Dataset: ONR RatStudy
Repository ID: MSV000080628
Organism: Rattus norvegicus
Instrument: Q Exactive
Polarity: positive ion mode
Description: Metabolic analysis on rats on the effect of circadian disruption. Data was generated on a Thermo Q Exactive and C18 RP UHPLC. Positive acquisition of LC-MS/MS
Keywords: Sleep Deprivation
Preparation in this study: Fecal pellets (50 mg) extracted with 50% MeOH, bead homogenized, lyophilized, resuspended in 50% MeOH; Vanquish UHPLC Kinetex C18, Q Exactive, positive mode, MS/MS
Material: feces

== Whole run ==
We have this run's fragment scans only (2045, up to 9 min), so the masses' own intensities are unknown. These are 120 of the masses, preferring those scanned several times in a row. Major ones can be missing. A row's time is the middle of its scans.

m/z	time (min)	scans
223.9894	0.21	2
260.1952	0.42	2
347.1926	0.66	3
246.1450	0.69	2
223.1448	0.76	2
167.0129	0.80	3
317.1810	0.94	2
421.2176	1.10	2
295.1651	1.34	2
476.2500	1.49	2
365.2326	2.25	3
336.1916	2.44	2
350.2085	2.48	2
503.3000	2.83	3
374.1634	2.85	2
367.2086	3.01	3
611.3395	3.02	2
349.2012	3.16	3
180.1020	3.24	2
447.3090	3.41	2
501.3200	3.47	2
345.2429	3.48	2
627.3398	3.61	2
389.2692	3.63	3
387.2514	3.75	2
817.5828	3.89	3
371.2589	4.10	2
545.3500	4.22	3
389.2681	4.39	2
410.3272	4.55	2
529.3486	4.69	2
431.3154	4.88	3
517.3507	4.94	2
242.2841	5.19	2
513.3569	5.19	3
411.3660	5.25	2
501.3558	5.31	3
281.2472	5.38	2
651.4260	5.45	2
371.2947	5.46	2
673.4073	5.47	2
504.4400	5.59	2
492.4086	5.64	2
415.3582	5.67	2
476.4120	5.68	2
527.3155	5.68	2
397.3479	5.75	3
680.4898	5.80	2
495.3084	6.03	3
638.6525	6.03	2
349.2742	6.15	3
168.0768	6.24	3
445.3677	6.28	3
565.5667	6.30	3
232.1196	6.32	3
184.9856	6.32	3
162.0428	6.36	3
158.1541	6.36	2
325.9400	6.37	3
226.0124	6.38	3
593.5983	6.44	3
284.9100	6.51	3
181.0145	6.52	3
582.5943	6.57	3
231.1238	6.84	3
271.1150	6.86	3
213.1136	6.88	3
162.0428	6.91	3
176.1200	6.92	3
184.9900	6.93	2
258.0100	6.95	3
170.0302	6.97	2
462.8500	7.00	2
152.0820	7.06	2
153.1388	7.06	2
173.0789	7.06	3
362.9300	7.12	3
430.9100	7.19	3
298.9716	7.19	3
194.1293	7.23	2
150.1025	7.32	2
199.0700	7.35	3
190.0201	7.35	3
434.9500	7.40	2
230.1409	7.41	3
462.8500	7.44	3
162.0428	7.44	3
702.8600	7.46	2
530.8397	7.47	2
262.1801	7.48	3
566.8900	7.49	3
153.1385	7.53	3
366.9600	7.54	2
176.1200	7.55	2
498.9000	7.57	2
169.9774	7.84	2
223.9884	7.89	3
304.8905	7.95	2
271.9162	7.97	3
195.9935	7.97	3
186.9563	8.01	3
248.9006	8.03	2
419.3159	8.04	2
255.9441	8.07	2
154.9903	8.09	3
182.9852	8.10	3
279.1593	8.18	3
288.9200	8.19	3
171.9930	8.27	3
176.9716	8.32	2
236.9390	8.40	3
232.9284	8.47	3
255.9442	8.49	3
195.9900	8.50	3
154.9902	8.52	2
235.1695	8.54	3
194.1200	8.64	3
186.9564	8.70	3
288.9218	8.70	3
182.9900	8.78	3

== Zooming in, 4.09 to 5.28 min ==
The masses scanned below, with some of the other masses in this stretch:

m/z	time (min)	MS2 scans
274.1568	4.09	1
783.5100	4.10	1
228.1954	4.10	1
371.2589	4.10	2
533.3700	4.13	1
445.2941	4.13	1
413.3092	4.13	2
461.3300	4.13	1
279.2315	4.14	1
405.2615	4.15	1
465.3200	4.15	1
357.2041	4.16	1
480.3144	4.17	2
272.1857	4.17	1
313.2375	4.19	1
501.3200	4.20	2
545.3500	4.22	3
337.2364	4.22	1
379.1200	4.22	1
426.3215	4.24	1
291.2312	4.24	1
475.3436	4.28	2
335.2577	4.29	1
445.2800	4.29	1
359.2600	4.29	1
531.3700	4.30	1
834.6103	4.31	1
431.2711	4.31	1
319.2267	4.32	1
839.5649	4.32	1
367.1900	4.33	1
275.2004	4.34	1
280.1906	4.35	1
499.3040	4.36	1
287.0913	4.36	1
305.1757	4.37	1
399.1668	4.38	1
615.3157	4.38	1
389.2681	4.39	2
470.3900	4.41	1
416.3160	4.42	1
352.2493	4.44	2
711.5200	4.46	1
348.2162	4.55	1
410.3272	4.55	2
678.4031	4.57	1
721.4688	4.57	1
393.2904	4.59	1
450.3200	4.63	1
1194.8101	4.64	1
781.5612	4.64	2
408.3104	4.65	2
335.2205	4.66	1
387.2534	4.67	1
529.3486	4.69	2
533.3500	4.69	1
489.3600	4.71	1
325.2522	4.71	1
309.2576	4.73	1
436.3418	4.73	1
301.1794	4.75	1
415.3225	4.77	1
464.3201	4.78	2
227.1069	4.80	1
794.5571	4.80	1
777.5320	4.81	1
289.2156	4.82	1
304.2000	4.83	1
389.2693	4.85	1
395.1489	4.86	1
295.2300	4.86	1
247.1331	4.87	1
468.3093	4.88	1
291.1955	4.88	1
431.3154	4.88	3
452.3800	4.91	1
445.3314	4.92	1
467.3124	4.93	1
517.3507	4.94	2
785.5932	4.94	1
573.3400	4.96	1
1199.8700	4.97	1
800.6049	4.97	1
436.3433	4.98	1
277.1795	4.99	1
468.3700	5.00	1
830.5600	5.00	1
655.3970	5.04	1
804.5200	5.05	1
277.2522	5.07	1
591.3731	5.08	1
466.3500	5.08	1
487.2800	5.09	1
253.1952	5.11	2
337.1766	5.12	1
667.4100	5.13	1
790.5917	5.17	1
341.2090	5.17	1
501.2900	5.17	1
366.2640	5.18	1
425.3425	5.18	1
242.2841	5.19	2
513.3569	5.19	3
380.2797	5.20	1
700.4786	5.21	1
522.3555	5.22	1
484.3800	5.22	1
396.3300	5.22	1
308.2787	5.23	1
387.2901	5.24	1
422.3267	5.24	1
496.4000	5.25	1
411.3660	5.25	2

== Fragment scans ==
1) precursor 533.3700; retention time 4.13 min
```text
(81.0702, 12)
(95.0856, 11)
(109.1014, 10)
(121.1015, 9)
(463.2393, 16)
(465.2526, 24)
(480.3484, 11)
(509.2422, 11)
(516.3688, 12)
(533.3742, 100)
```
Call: Small ions: 121.1015 C9H13+, 109.1014 C8H13+, 95.0856 C7H11+, 81.0702 C6H9+. No confident formula. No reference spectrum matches.

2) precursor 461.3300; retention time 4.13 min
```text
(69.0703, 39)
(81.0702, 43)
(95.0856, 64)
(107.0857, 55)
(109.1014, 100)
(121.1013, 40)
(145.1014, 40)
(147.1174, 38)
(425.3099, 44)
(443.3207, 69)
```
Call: Ion formula C28H45O5+; adduct and structure open. Confidence 0.96.
Peaks: 69.0703 C5H9+; 81.0702 C6H9+; 95.0856 C7H11+; 107.0857 C8H11+; 109.1014 C8H13+; 121.1013 C9H13+; 145.1014 C11H13+; 147.1174 C11H15+

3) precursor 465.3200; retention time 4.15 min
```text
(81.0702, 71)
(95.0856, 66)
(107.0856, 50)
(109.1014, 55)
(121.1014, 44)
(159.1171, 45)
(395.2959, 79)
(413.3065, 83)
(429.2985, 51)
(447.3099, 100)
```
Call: Tentative composition C27H45O6+. Confidence 0.78.
Peaks: 81.0702 C6H9+; 95.0856 C7H11+; 107.0856 C8H11+; 109.1014 C8H13+; 121.1014 C9H13+; 159.1171 C12H15+; 429.2985 C27H41O4+ (2 H2O lost); 447.3099 C27H43O5+ (H2O lost)

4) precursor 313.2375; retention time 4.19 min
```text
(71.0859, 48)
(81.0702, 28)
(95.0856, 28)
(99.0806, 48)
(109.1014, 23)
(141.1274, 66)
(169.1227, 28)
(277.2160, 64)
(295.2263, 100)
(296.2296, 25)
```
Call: Ion formula C18H33O4+; adduct and structure open. Confidence 1.00.
Peaks: 71.0859 C5H11+; 81.0702 C6H9+; 95.0856 C7H11+; 99.0806 C6H11O+; 109.1014 C8H13+; 141.1274 C9H17O+; 169.1227 C10H17O2+; 277.2160 C18H29O2+ (2 H2O lost); 295.2263 C18H31O3+ (H2O lost)

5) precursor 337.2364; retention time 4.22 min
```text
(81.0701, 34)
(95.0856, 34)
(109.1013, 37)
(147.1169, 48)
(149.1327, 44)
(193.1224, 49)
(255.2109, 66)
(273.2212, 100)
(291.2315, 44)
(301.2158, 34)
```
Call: C20H33O4+; most likely C20H32O4 as [M+H]+. No structure assigned. Confidence 0.87.
Peaks: 81.0701 C6H9+; 95.0856 C7H11+; 109.1013 C8H13+; 147.1169 C11H15+; 149.1327 C11H17+; 193.1224 C12H17O2+; 255.2109 C19H27+; 273.2212 C19H29O+ (CH2O2 + H2O lost); 291.2315 C19H31O2+ (CH2O2 lost); 301.2158 C20H29O2+ (2 H2O lost)

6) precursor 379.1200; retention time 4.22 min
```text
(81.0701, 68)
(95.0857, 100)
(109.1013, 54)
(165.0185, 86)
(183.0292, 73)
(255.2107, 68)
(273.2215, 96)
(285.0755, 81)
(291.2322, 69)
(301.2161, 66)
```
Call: Tentative composition C22H19O6+. This scan alone may not settle the call.

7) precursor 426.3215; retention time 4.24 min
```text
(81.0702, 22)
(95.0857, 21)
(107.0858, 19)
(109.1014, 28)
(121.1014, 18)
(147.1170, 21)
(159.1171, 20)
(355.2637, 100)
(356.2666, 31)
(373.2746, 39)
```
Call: cholic acid, CC(CCC(=O)O)C1CCC2C3C(O)CC4CC(O)CCC4(C)C3CC(O)C12C or a close isomer (C24H40O5, [M+NH4]+). Confidence 0.94.
Peaks: 81.0702 C6H9+; 95.0857 C7H11+; 107.0858 C8H11+; 109.1014 C8H13+; 121.1014 C9H13+; 147.1170 C11H15+; 159.1171 C12H15+; 355.2637 C24H35O2+; 373.2746 C24H37O3+ (2 H2O + NH3 lost)
Possible structures for C24H40O5 [M+NH4]+ (probability): cholic acid, CC(CCC(=O)O)C1CCC2C3C(O)CC4CC(O)CCC4(C)C3CC(O)C12C, p=0.43; Muricholic acid, CC(CCC(=O)O)C1CCC2C3C(O)C(O)C4CC(O)CCC4(C)C3CCC12C, p=0.10; CC(CCC(=O)O)C1C(O)CC2C3C(O)CC4CCCCC4(C)C3CC(O)C21C, p=0.07; CC(CCC(=O)O)C1CC(O)C2C3CCC4CC(O)CCC4(C)C3C(O)CC12C, p=0.05; 1,3,12-Trihydroxycholan-24-oic acid, CC(CCC(=O)O)C1CCC2C3CCC4CC(O)CC(O)C4(C)C3CC(O)C12C, p=0.04; something else, p=0.31

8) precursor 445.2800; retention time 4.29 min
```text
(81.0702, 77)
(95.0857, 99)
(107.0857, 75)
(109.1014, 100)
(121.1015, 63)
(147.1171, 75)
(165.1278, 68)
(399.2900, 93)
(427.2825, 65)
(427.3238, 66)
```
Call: Small ions: 165.1278 C11H17O+, 147.1171 C11H15+, 121.1015 C9H13+, 109.1014 C8H13+, 107.0857 C8H11+, 95.0857 C7H11+, 81.0702 C6H9+. No confident formula. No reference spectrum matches.

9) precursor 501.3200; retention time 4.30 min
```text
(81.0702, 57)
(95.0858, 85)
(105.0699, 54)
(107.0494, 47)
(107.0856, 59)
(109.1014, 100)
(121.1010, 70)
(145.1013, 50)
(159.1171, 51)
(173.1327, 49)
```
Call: Ion formula C30H45O6+; adduct and structure open. Confidence 0.99.
Peaks: 81.0702 C6H9+; 95.0858 C7H11+; 105.0699 C8H9+; 107.0494 C7H7O+; 107.0856 C8H11+; 109.1014 C8H13+; 121.1010 C9H13+; 145.1013 C11H13+; 159.1171 C12H15+; 173.1327 C13H17+

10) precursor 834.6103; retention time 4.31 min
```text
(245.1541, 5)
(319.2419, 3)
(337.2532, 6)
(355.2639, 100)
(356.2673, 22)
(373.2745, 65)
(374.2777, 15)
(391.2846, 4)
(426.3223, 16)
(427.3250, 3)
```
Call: Comes out with scan 7, and together they fit one molecule, C24H40O5, as [M+NH4]+ there and [2M+NH4]+ here. That would make the ion C48H84NO10+.
Peaks: 245.1541 C16H21O2+; 337.2532 C24H33O+; 355.2639 C24H35O2+; 373.2745 C24H37O3+; 426.3223 C24H44NO5+

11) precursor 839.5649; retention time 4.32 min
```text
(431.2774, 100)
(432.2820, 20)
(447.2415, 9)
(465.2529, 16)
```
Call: Elutes with scan 7, and the two masses fit one molecule, C24H40O5, as [M+NH4]+ there and [2M+Na]+ here. The ion is then C48H80NaO10+.

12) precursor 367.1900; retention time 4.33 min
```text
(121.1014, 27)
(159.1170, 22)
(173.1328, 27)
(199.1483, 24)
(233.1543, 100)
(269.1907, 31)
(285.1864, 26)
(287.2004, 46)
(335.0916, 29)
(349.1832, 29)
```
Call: Tentative composition C23H27O4+. Confidence 0.53.
Peaks: 121.1014 C9H13+; 159.1170 C12H15+; 173.1328 C13H17+; 199.1483 C15H19+; 233.1543 C15H21O2+; 269.1907 C19H25O+ (C4H2O3 lost); 285.1864 C19H25O2+ (C4H2O2 lost)

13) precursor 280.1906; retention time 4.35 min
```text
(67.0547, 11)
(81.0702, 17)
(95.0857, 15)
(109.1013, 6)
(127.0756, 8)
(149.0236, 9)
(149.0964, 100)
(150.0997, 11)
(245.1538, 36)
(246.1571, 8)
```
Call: C16H26NO3+; most likely C16H22O3 as [M+NH4]+. No structure assigned. Confidence 0.98.
Peaks: 67.0547 C5H7+; 81.0702 C6H9+; 95.0857 C7H11+; 109.1013 C8H13+; 127.0756 C7H11O2+; 149.0236 C8H5O3+; 149.0964 C10H13O+; 245.1538 C16H21O2+ (H2O + NH3 lost)
Possible structures for C16H22O3 [M+NH4]+ (probability): CC(=CCc1c(O)cc(C)c(C)c1C)CCC(=O)O, p=0.09; Cc1cc(C)c2c(c1C)OC(C)(CCC(=O)O)CC2 (in silico), p=0.07; something else, p=0.84

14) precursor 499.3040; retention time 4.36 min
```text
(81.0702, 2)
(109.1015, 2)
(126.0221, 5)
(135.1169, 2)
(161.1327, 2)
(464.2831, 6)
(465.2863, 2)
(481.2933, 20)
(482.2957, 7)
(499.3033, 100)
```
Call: C28H44NaO6+; most likely C28H44O6 as [M+Na]+. No structure assigned. Confidence 0.92.
Peaks: 81.0702 C6H9+; 109.1015 C8H13+; 135.1169 C10H15+; 161.1327 C12H17+; 481.2933 C28H42NaO5+ (H2O lost); 499.3033 C28H44NaO6+ (precursor)

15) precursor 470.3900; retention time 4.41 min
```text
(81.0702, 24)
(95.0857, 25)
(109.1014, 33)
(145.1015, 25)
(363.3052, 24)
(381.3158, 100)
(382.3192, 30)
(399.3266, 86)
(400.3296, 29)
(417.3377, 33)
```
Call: Small ions: 145.1015 C11H13+, 109.1014 C8H13+, 95.0857 C7H11+, 81.0702 C6H9+. No confident formula. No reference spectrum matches.

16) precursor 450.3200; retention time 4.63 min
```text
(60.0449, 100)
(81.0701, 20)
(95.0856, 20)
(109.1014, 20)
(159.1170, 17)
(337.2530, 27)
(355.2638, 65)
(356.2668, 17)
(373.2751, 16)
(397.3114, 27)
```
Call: Tentative composition C26H44NO5+. Confidence 0.78.
Peaks: 81.0701 C6H9+; 95.0856 C7H11+; 109.1014 C8H13+; 159.1170 C12H15+; 337.2530 C24H33O+; 355.2638 C24H35O2+; 373.2751 C24H37O3+ (C2H7NO2 lost)

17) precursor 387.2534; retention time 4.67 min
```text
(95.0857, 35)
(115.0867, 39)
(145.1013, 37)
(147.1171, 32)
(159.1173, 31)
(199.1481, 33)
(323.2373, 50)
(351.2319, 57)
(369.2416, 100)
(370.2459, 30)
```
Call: Neutral losses: H2O to 369.2416, 2 H2O to 351.2319, CH2O2 + H2O to 323.2373. Small ions: 159.1173 C12H15+, 147.1171 C11H15+, 145.1013 C11H13+, 115.0867 C5H11N2O+, 95.0857 C7H11+. No confident formula. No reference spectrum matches.

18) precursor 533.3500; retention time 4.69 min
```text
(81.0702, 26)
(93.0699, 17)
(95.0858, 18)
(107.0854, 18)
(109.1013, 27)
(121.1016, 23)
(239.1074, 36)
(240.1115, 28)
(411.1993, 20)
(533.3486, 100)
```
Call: Small ions: 121.1016 C9H13+, 109.1013 C8H13+, 107.0854 C8H11+, 95.0858 C7H11+, 93.0699 C7H9+, 81.0702 C6H9+. No confident formula. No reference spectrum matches.

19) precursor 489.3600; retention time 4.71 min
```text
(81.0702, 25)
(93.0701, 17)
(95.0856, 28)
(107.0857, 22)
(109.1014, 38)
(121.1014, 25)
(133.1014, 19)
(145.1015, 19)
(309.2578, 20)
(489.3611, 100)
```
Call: Ion formula C30H49O5+; adduct and structure open. Confidence 0.99.
Peaks: 81.0702 C6H9+; 93.0701 C7H9+; 95.0856 C7H11+; 107.0857 C8H11+; 109.1014 C8H13+; 121.1014 C9H13+; 133.1014 C10H13+; 145.1015 C11H13+; 309.2578 C23H33+; 489.3611 C30H49O5+ (precursor)

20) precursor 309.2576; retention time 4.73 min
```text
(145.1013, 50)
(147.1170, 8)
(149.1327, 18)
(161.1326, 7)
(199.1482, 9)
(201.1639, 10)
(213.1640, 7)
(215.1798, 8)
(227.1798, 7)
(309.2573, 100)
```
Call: Ion formula C23H33+; adduct and structure open. May be an in-source fragment. Confidence 0.92.
Peaks: 145.1013 C11H13+; 147.1170 C11H15+; 149.1327 C11H17+; 161.1326 C12H17+; 199.1482 C15H19+; 201.1639 C15H21+; 213.1640 C16H21+ (C7H12 lost); 215.1798 C16H23+ (C7H10 lost); 227.1798 C17H23+ (C6H10 lost); 309.2573 C23H33+ (precursor)

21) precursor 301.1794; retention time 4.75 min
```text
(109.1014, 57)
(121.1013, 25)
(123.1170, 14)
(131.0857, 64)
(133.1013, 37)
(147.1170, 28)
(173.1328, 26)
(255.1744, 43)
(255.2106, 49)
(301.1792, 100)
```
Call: C19H25O3+; most likely C19H24O3 as [M+H]+. No structure assigned. Confidence 0.93.
Peaks: 109.1014 C8H13+; 121.1013 C9H13+; 123.1170 C9H15+; 131.0857 C10H11+; 133.1013 C10H13+; 147.1170 C11H15+; 173.1328 C13H17+; 255.1744 C18H23O+ (CH2O2 lost); 301.1792 C19H25O3+ (precursor)
Possible structures for C19H24O3 [M+H]+ (probability): Angustanoic acid G, CC(=O)c1ccc2c(c1)CCC1C(C)(C(=O)O)CCCC21C, p=0.49; something else, p=0.51

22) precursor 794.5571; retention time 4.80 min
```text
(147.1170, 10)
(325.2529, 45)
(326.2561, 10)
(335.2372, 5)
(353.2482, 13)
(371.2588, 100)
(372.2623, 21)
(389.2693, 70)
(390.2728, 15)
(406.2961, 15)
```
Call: Tentatively 3,12-Diketocholanic acid, CC(CCC(=O)O)C1CCC2C3CCC4CC(=O)CCC4(C)C3CC(=O)C12C (C24H36O4, [2M+NH4]+). This ion alone may not settle the call. Confidence 0.59.
Peaks: 147.1170 C11H15+; 325.2529 C23H33O+; 335.2372 C24H31O+; 353.2482 C24H33O2+; 371.2588 C24H35O3+; 389.2693 C24H37O4+; 406.2961 C24H40NO4+

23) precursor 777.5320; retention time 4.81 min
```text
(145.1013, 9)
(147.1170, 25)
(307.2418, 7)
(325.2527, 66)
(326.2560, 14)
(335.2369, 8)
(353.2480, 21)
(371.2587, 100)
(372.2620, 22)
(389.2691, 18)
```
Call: Appears at about the same time as scan 22, and the two masses fit one molecule, C24H36O4, as [2M+NH4]+ there and [2M+H]+ here. The ion is then C48H73O8+.
Peaks: 145.1013 C11H13+; 147.1170 C11H15+; 307.2418 C23H31+; 325.2527 C23H33O+; 335.2369 C24H31O+; 353.2480 C24H33O2+; 371.2587 C24H35O3+; 389.2691 C24H37O4+

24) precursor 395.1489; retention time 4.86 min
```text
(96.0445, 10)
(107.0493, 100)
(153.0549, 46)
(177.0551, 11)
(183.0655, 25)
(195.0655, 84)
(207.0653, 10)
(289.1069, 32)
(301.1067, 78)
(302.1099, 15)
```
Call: C23H23O6+; most likely C23H22O6 as [M+H]+. No structure assigned. Confidence 0.99. Likely class: Diarylheptanoids.
Peaks: 107.0493 C7H7O+; 153.0549 C8H9O3+; 177.0551 C10H9O3+; 183.0655 C9H11O4+; 195.0655 C10H11O4+; 207.0653 C11H11O4+; 289.1069 C16H17O5+; 301.1067 C17H17O5+ (C6H6O lost)
Possible structures for C23H22O6 [M+H]+ (probability): COc1cc(O)c(Cc2ccccc2O)c(O)c1C(=O)CCc1ccc(O)cc1, p=0.47; something else, p=0.53

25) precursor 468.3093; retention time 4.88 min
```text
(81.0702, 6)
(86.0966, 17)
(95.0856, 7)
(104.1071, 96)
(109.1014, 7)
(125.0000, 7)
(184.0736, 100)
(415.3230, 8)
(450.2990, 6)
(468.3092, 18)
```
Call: LPC 14:0, C22H46NO7P, [M+H]+; lysophosphatidylcholine by its class-specific fragments. Branching and the place of the chain on the backbone are not determined.
Peaks: 81.0702 C6H9+; 86.0966 C5H12N+; 95.0856 C7H11+; 104.1071 C5H14NO+; 109.1014 C8H13+; 125.0000 C2H6O4P+; 184.0736 C5H15NO4P+; 450.2990 C22H45NO6P+ (H2O lost); 468.3092 C22H47NO7P+ (precursor)

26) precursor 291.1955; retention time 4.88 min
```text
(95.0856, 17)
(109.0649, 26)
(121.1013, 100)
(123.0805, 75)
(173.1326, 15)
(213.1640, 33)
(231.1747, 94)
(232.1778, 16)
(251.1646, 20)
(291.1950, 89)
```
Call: C18H27O3+; most likely C18H26O3 as [M+H]+. No structure assigned. Confidence 0.91.
Peaks: 95.0856 C7H11+; 109.0649 C7H9O+; 121.1013 C9H13+; 123.0805 C8H11O+; 173.1326 C13H17+; 213.1640 C16H21+ (C2H6O3 lost); 231.1747 C16H23O+ (C2H4O2 lost); 251.1646 C15H23O3+ (C3H4 lost); 291.1950 C18H27O3+ (precursor)
Possible structures for C18H26O3 [M+H]+ (probability): COC(=O)C1(C)CCCC2(C)C3CCC(=O)C=C3CCC12, p=0.28; COC(=O)C1(C)CCCC2(C)C3=CC(=O)CCC3CCC12, p=0.06; C=C1CCC2C(C(=O)OC)CCCC2(C)C1C=CC(C)=O, p=0.05; something else, p=0.61

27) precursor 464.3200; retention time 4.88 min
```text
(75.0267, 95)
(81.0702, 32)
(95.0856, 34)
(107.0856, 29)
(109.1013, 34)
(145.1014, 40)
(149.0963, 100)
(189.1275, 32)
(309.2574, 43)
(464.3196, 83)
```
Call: C27H46NO3S+; most likely C27H45NO3S as [M+H]+. No structure assigned. Confidence 0.76.
Peaks: 75.0267 C3H7S+; 81.0702 C6H9+; 95.0856 C7H11+; 107.0856 C8H11+; 109.1013 C8H13+; 145.1014 C11H13+; 149.0963 C10H13O+; 189.1275 C13H17O+; 309.2574 C23H33+; 464.3196 C27H46NO3S+ (precursor)
Possible structures for C27H45NO3S [M+H]+ (probability): CSCCNC(=O)CCC(C)C1CCC2C3CCC4CC(O)CCC4(C)C3CC(=O)C12C (in silico), p=0.22; something else, p=0.78

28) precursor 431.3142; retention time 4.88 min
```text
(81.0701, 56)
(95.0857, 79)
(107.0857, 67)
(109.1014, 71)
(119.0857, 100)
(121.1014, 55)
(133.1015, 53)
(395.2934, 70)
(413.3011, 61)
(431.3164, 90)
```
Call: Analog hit: ChenoDeoxyCholic acid | CC(CCC(=O)O)C1CCC2C3C(O)CC4CC(O)CCC4(C)C3CCC12C | [M+H-H2O]+ | delta +56.0262 | +C3H4O. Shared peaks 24, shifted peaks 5. That gives C27H43O4+. The formula is firmer than the structure.
Peaks: 81.0701 C6H9+; 95.0857 C7H11+; 107.0857 C8H11+; 109.1014 C8H13+; 119.0857 C9H11+; 121.1014 C9H13+; 133.1015 C10H13+; 395.2934 C27H39O2+ (2 H2O lost); 431.3164 C27H43O4+ (precursor)

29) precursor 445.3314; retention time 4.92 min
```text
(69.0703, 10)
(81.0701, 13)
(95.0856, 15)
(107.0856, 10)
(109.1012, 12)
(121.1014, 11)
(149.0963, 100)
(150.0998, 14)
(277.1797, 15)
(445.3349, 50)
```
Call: Ion formula C28H45O4+; adduct and structure open. Confidence 0.99.
Peaks: 69.0703 C5H9+; 81.0701 C6H9+; 95.0856 C7H11+; 107.0856 C8H11+; 109.1012 C8H13+; 121.1014 C9H13+; 149.0963 C10H13O+; 277.1797 C17H25O3+; 445.3349 C28H45O4+ (precursor)

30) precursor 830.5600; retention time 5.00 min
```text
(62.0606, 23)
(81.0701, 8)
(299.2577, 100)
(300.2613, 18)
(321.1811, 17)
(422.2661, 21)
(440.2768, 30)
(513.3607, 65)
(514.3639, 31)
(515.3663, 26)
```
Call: Small ions: 81.0701 C6H9+, 62.0606 C2H8NO+. No confident formula. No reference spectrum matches.

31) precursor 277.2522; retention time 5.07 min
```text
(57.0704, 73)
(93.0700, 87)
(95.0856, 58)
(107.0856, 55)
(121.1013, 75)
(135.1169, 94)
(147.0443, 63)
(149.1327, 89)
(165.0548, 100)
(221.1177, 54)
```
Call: Ion formula C19H33O+; adduct and structure open. Confidence 0.99.
Peaks: 57.0704 C4H9+; 93.0700 C7H9+; 95.0856 C7H11+; 107.0856 C8H11+; 121.1013 C9H13+; 135.1169 C10H15+; 149.1327 C11H17+

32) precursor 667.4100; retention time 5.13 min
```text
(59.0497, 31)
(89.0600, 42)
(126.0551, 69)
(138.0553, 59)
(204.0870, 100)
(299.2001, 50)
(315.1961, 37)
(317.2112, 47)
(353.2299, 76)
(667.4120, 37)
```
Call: Small ions: 138.0553 C7H8NO2+, 89.0600 C4H9O2+, 59.0497 C3H7O+. No confident formula. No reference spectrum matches.

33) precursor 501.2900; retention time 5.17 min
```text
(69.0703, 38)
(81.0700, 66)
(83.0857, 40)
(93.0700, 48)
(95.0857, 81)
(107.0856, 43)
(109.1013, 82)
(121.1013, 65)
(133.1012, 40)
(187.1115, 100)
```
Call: Small ions: 133.1012 C10H13+, 121.1013 C9H13+, 109.1013 C8H13+, 107.0856 C8H11+, 95.0857 C7H11+, 93.0700 C7H9+, 83.0857 C6H11+, 81.0700 C6H9+, 69.0703 C5H9+. No confident formula. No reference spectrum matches.

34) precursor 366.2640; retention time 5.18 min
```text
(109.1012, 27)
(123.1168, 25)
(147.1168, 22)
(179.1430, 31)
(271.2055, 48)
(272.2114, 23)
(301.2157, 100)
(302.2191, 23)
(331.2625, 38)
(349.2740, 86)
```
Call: Tentative composition C21H36NO4+. Confidence 0.80.
Peaks: 109.1012 C8H13+; 123.1168 C9H15+; 147.1168 C11H15+; 179.1430 C12H19O+; 271.2055 C19H27O+; 301.2157 C20H29O2+

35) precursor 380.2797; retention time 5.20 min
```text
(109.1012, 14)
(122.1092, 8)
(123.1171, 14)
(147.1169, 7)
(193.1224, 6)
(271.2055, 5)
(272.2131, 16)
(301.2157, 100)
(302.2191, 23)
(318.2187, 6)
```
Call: Ion formula C22H38NO4+; adduct and structure open. Confidence 0.98.
Peaks: 109.1012 C8H13+; 123.1171 C9H15+; 147.1169 C11H15+; 193.1224 C12H17O2+; 271.2055 C19H27O+; 272.2131 C19H28O+•; 301.2157 C20H29O2+

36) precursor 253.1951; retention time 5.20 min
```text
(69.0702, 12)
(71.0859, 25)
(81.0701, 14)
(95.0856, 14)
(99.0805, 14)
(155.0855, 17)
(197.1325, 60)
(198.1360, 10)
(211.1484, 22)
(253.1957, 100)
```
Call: Tentative composition C19H25+. Confidence 0.65.
Peaks: 69.0702 C5H9+; 71.0859 C5H11+; 81.0701 C6H9+; 95.0856 C7H11+; 155.0855 C12H11+ (C7H14 lost); 197.1325 C15H17+ (C4H8 lost); 211.1484 C16H19+ (C3H6 lost); 253.1957 C19H25+ (precursor)

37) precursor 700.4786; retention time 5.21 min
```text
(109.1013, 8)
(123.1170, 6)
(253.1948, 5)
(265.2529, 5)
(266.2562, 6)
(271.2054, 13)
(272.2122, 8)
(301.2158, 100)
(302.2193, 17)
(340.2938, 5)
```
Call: Small ions: 123.1170 C9H15+, 109.1013 C8H13+. No confident formula. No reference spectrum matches.

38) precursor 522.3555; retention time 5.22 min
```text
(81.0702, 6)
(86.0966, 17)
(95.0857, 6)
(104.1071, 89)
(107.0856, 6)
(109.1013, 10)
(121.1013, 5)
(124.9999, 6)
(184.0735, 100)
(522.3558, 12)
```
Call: Fragments are those of a lysophosphatidylcholine. Mass fits LPC 18:1, C26H52NO7P, as [M+H]+. The chain is known only by its carbons and double bonds.
Peaks: 81.0702 C6H9+; 86.0966 C5H12N+; 95.0857 C7H11+; 104.1071 C5H14NO+; 107.0856 C8H11+; 109.1013 C8H13+; 121.1013 C9H13+; 124.9999 C2H6O4P+; 184.0735 C5H15NO4P+; 522.3558 C26H53NO7P+ (precursor)

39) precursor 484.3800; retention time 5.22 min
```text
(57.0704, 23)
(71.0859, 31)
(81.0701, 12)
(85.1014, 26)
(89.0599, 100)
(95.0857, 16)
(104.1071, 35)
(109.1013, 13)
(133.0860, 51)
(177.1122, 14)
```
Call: Small ions: 109.1013 C8H13+, 104.1071 C5H14NO+, 95.0857 C7H11+, 89.0599 C4H9O2+, 85.1014 C6H13+, 81.0701 C6H9+, 71.0859 C5H11+, 57.0704 C4H9+. No confident formula. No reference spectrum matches.

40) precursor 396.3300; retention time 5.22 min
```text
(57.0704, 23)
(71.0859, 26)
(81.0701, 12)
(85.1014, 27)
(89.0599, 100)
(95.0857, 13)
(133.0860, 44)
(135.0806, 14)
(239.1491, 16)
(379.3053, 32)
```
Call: C20H46NO6+; most likely C20H42O6 as [M+NH4]+. No structure assigned. Confidence 0.93.
Peaks: 57.0704 C4H9+; 71.0859 C5H11+; 81.0701 C6H9+; 85.1014 C6H13+; 89.0599 C4H9O2+; 95.0857 C7H11+; 133.0860 C6H13O3+; 135.0806 C9H11O+; 239.1491 C10H23O6+; 379.3053 C20H43O6+ (NH3 lost)
Possible structures for C20H42O6 [M+NH4]+ (probability): 2-[2-[2-[2-(2-decoxyethoxy)ethoxy]ethoxy]ethoxy]ethanol, CCCCCCCCCCOCCOCCOCCOCCOCCO, p=0.52; CCCCC(C)CCCCOCCOCCOCCOCCOCCO, p=0.06; CCCCCCC(C)CCOCCOCCOCCOCCOCCO, p=0.05; CC(C)CCCCCCCOCCOCCOCCOCCOCCO, p=0.04; CCCCCC(C)CCCOCCOCCOCCOCCOCCO, p=0.04; something else, p=0.29

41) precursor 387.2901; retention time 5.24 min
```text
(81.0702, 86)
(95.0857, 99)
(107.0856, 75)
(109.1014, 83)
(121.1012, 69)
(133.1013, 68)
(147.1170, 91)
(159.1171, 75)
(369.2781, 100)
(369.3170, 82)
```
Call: Ion formula C25H39O3+; adduct and structure open. Confidence 0.96.
Peaks: 81.0702 C6H9+; 95.0857 C7H11+; 107.0856 C8H11+; 109.1014 C8H13+; 121.1012 C9H13+; 133.1013 C10H13+; 147.1170 C11H15+; 159.1171 C12H15+; 369.2781 C25H37O2+ (H2O lost)

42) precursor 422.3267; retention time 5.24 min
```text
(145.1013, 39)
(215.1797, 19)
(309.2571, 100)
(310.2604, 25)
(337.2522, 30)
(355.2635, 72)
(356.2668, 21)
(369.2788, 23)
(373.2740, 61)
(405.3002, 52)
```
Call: Ion formula C25H44NO4+; adduct and structure open. Confidence 1.00.
Peaks: 145.1013 C11H13+; 215.1797 C16H23+; 309.2571 C23H33+; 337.2522 C24H33O+; 355.2635 C24H35O2+; 369.2788 C25H37O2+ (2 H2O + NH3 lost); 373.2740 C24H37O3+; 405.3002 C25H41O4+ (NH3 lost)

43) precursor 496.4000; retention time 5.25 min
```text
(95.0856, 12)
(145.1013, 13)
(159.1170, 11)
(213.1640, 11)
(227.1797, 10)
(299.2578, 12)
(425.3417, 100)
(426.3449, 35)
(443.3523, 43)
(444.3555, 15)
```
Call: C29H54NO5+; most likely C29H50O5 as [M+NH4]+. No structure assigned. Confidence 0.97.
Peaks: 95.0856 C7H11+; 145.1013 C11H13+; 159.1170 C12H15+; 213.1640 C16H21+; 227.1797 C17H23+; 299.2578 C18H35O3+; 425.3417 C29H45O2+; 443.3523 C29H47O3+ (2 H2O + NH3 lost)

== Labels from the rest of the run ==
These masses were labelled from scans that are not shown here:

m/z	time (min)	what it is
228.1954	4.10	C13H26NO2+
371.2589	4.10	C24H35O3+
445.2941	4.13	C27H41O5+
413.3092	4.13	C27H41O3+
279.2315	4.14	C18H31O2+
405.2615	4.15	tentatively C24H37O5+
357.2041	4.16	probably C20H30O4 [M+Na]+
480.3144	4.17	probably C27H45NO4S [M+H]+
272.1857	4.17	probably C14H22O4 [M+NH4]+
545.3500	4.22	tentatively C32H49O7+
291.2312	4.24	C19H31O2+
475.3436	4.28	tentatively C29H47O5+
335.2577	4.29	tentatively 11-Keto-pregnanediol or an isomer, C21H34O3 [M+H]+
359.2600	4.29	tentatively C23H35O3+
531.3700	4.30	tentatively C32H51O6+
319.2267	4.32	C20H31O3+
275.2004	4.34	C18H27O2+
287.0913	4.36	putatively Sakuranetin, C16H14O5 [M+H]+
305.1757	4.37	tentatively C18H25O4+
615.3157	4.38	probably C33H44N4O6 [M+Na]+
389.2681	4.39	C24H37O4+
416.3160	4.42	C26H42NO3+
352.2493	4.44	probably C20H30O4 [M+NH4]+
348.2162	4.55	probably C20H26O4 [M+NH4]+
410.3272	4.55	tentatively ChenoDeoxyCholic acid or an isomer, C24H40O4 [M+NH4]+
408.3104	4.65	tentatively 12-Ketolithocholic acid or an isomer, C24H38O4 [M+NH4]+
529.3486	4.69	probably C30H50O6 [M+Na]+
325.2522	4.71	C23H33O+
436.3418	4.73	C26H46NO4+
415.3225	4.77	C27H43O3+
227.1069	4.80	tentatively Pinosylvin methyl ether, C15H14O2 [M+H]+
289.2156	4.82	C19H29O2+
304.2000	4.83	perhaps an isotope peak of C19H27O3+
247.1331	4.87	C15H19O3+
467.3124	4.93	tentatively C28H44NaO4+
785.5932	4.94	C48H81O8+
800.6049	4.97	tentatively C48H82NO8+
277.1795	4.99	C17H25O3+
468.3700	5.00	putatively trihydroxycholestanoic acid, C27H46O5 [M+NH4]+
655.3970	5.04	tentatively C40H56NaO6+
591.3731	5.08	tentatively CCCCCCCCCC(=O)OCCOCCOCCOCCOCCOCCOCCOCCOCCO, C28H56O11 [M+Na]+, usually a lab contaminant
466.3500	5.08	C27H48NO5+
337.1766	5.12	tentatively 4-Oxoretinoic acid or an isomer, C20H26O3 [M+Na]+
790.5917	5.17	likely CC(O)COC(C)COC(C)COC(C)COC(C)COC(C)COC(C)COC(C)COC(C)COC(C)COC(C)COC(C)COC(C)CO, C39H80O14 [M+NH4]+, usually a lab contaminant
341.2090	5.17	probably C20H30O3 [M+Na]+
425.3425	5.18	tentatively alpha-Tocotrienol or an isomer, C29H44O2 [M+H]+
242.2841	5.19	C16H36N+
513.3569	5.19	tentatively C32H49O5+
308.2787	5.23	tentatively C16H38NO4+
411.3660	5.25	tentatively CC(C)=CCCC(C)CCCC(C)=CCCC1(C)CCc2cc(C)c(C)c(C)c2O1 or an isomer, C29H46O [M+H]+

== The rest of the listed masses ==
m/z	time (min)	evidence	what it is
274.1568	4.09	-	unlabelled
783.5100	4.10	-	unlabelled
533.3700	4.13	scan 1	unlabelled
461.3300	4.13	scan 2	C28H45O5+
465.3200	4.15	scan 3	tentatively C27H45O6+
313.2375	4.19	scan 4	C18H33O4+
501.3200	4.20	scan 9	C30H45O6+
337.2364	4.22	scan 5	probably C20H32O4 [M+H]+
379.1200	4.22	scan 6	tentatively C22H19O6+
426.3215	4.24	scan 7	cholic acid or an isomer, C24H40O5 [M+NH4]+
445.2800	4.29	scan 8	unlabelled
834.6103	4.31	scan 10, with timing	probably [2M+NH4]+ of the molecule that gives 426.3215 (cholic acid or an isomer)
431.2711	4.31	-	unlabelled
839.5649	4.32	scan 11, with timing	probably [2M+Na]+ of the molecule that gives 426.3215 (cholic acid or an isomer)
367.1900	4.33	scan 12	tentatively C23H27O4+
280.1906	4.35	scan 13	probably C16H22O3 [M+NH4]+
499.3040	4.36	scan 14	probably C28H44O6 [M+Na]+
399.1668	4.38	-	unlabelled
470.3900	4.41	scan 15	unlabelled
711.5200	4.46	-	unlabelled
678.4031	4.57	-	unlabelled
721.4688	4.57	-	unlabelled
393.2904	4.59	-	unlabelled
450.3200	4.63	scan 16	tentatively C26H44NO5+
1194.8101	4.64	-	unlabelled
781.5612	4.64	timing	probably [2M+H]+ of the molecule that gives 408.3104 (tentatively 12-Ketolithocholic acid or an isomer)
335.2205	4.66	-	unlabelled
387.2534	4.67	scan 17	unlabelled
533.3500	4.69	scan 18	unlabelled
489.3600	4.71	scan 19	C30H49O5+
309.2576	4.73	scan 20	probably C23H33+
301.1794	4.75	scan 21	probably C19H24O3 [M+H]+
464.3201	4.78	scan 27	probably C27H45NO3S [M+H]+
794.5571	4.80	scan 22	tentatively 3,12-Diketocholanic acid, C24H36O4 [2M+NH4]+
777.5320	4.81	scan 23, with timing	probably [2M+H]+ of the molecule that gives 794.5571 (tentatively 3,12-Diketocholanic acid)
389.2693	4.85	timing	probably [M+H]+ of the molecule that gives 794.5571 (tentatively 3,12-Diketocholanic acid)
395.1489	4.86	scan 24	probably C23H22O6 [M+H]+
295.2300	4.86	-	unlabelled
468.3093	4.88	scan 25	LPC 14:0, C22H46NO7P [M+H]+
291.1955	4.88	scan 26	probably C18H26O3 [M+H]+
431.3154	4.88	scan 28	C27H43O4+
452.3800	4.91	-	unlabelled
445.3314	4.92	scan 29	C28H45O4+
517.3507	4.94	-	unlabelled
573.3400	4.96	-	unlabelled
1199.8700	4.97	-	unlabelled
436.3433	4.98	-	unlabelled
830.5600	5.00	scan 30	unlabelled
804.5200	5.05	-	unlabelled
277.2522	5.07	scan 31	C19H33O+
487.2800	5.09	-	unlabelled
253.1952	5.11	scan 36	tentatively C19H25+
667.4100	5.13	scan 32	unlabelled
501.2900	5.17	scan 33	unlabelled
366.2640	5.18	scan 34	tentatively C21H36NO4+
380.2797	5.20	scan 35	C22H38NO4+
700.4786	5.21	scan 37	unlabelled
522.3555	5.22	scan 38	LPC 18:1, C26H52NO7P [M+H]+
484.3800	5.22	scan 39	unlabelled
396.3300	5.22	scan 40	probably C20H42O6 [M+NH4]+
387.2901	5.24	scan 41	C25H39O3+
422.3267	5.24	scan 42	C25H44NO4+
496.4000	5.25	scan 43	probably C29H50O5 [M+NH4]+

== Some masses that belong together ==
- At 4.24 min, 3 masses probably come from one molecule, cholic acid or an isomer (C24H40O5): 426.3215 [M+NH4]+, 839.5649 [2M+Na]+ and 834.6103 [2M+NH4]+.
- At 4.65 min, 2 masses probably come from one molecule, tentatively 12-Ketolithocholic acid or an isomer (C24H38O4): 408.3104 [M+NH4]+ and 781.5612 [2M+H]+.
- At 4.80 min, 3 masses probably come from one molecule, tentatively 3,12-Diketocholanic acid (C24H36O4): 794.5571 [2M+NH4]+, 389.2693 [M+H]+ and 777.5320 [2M+H]+.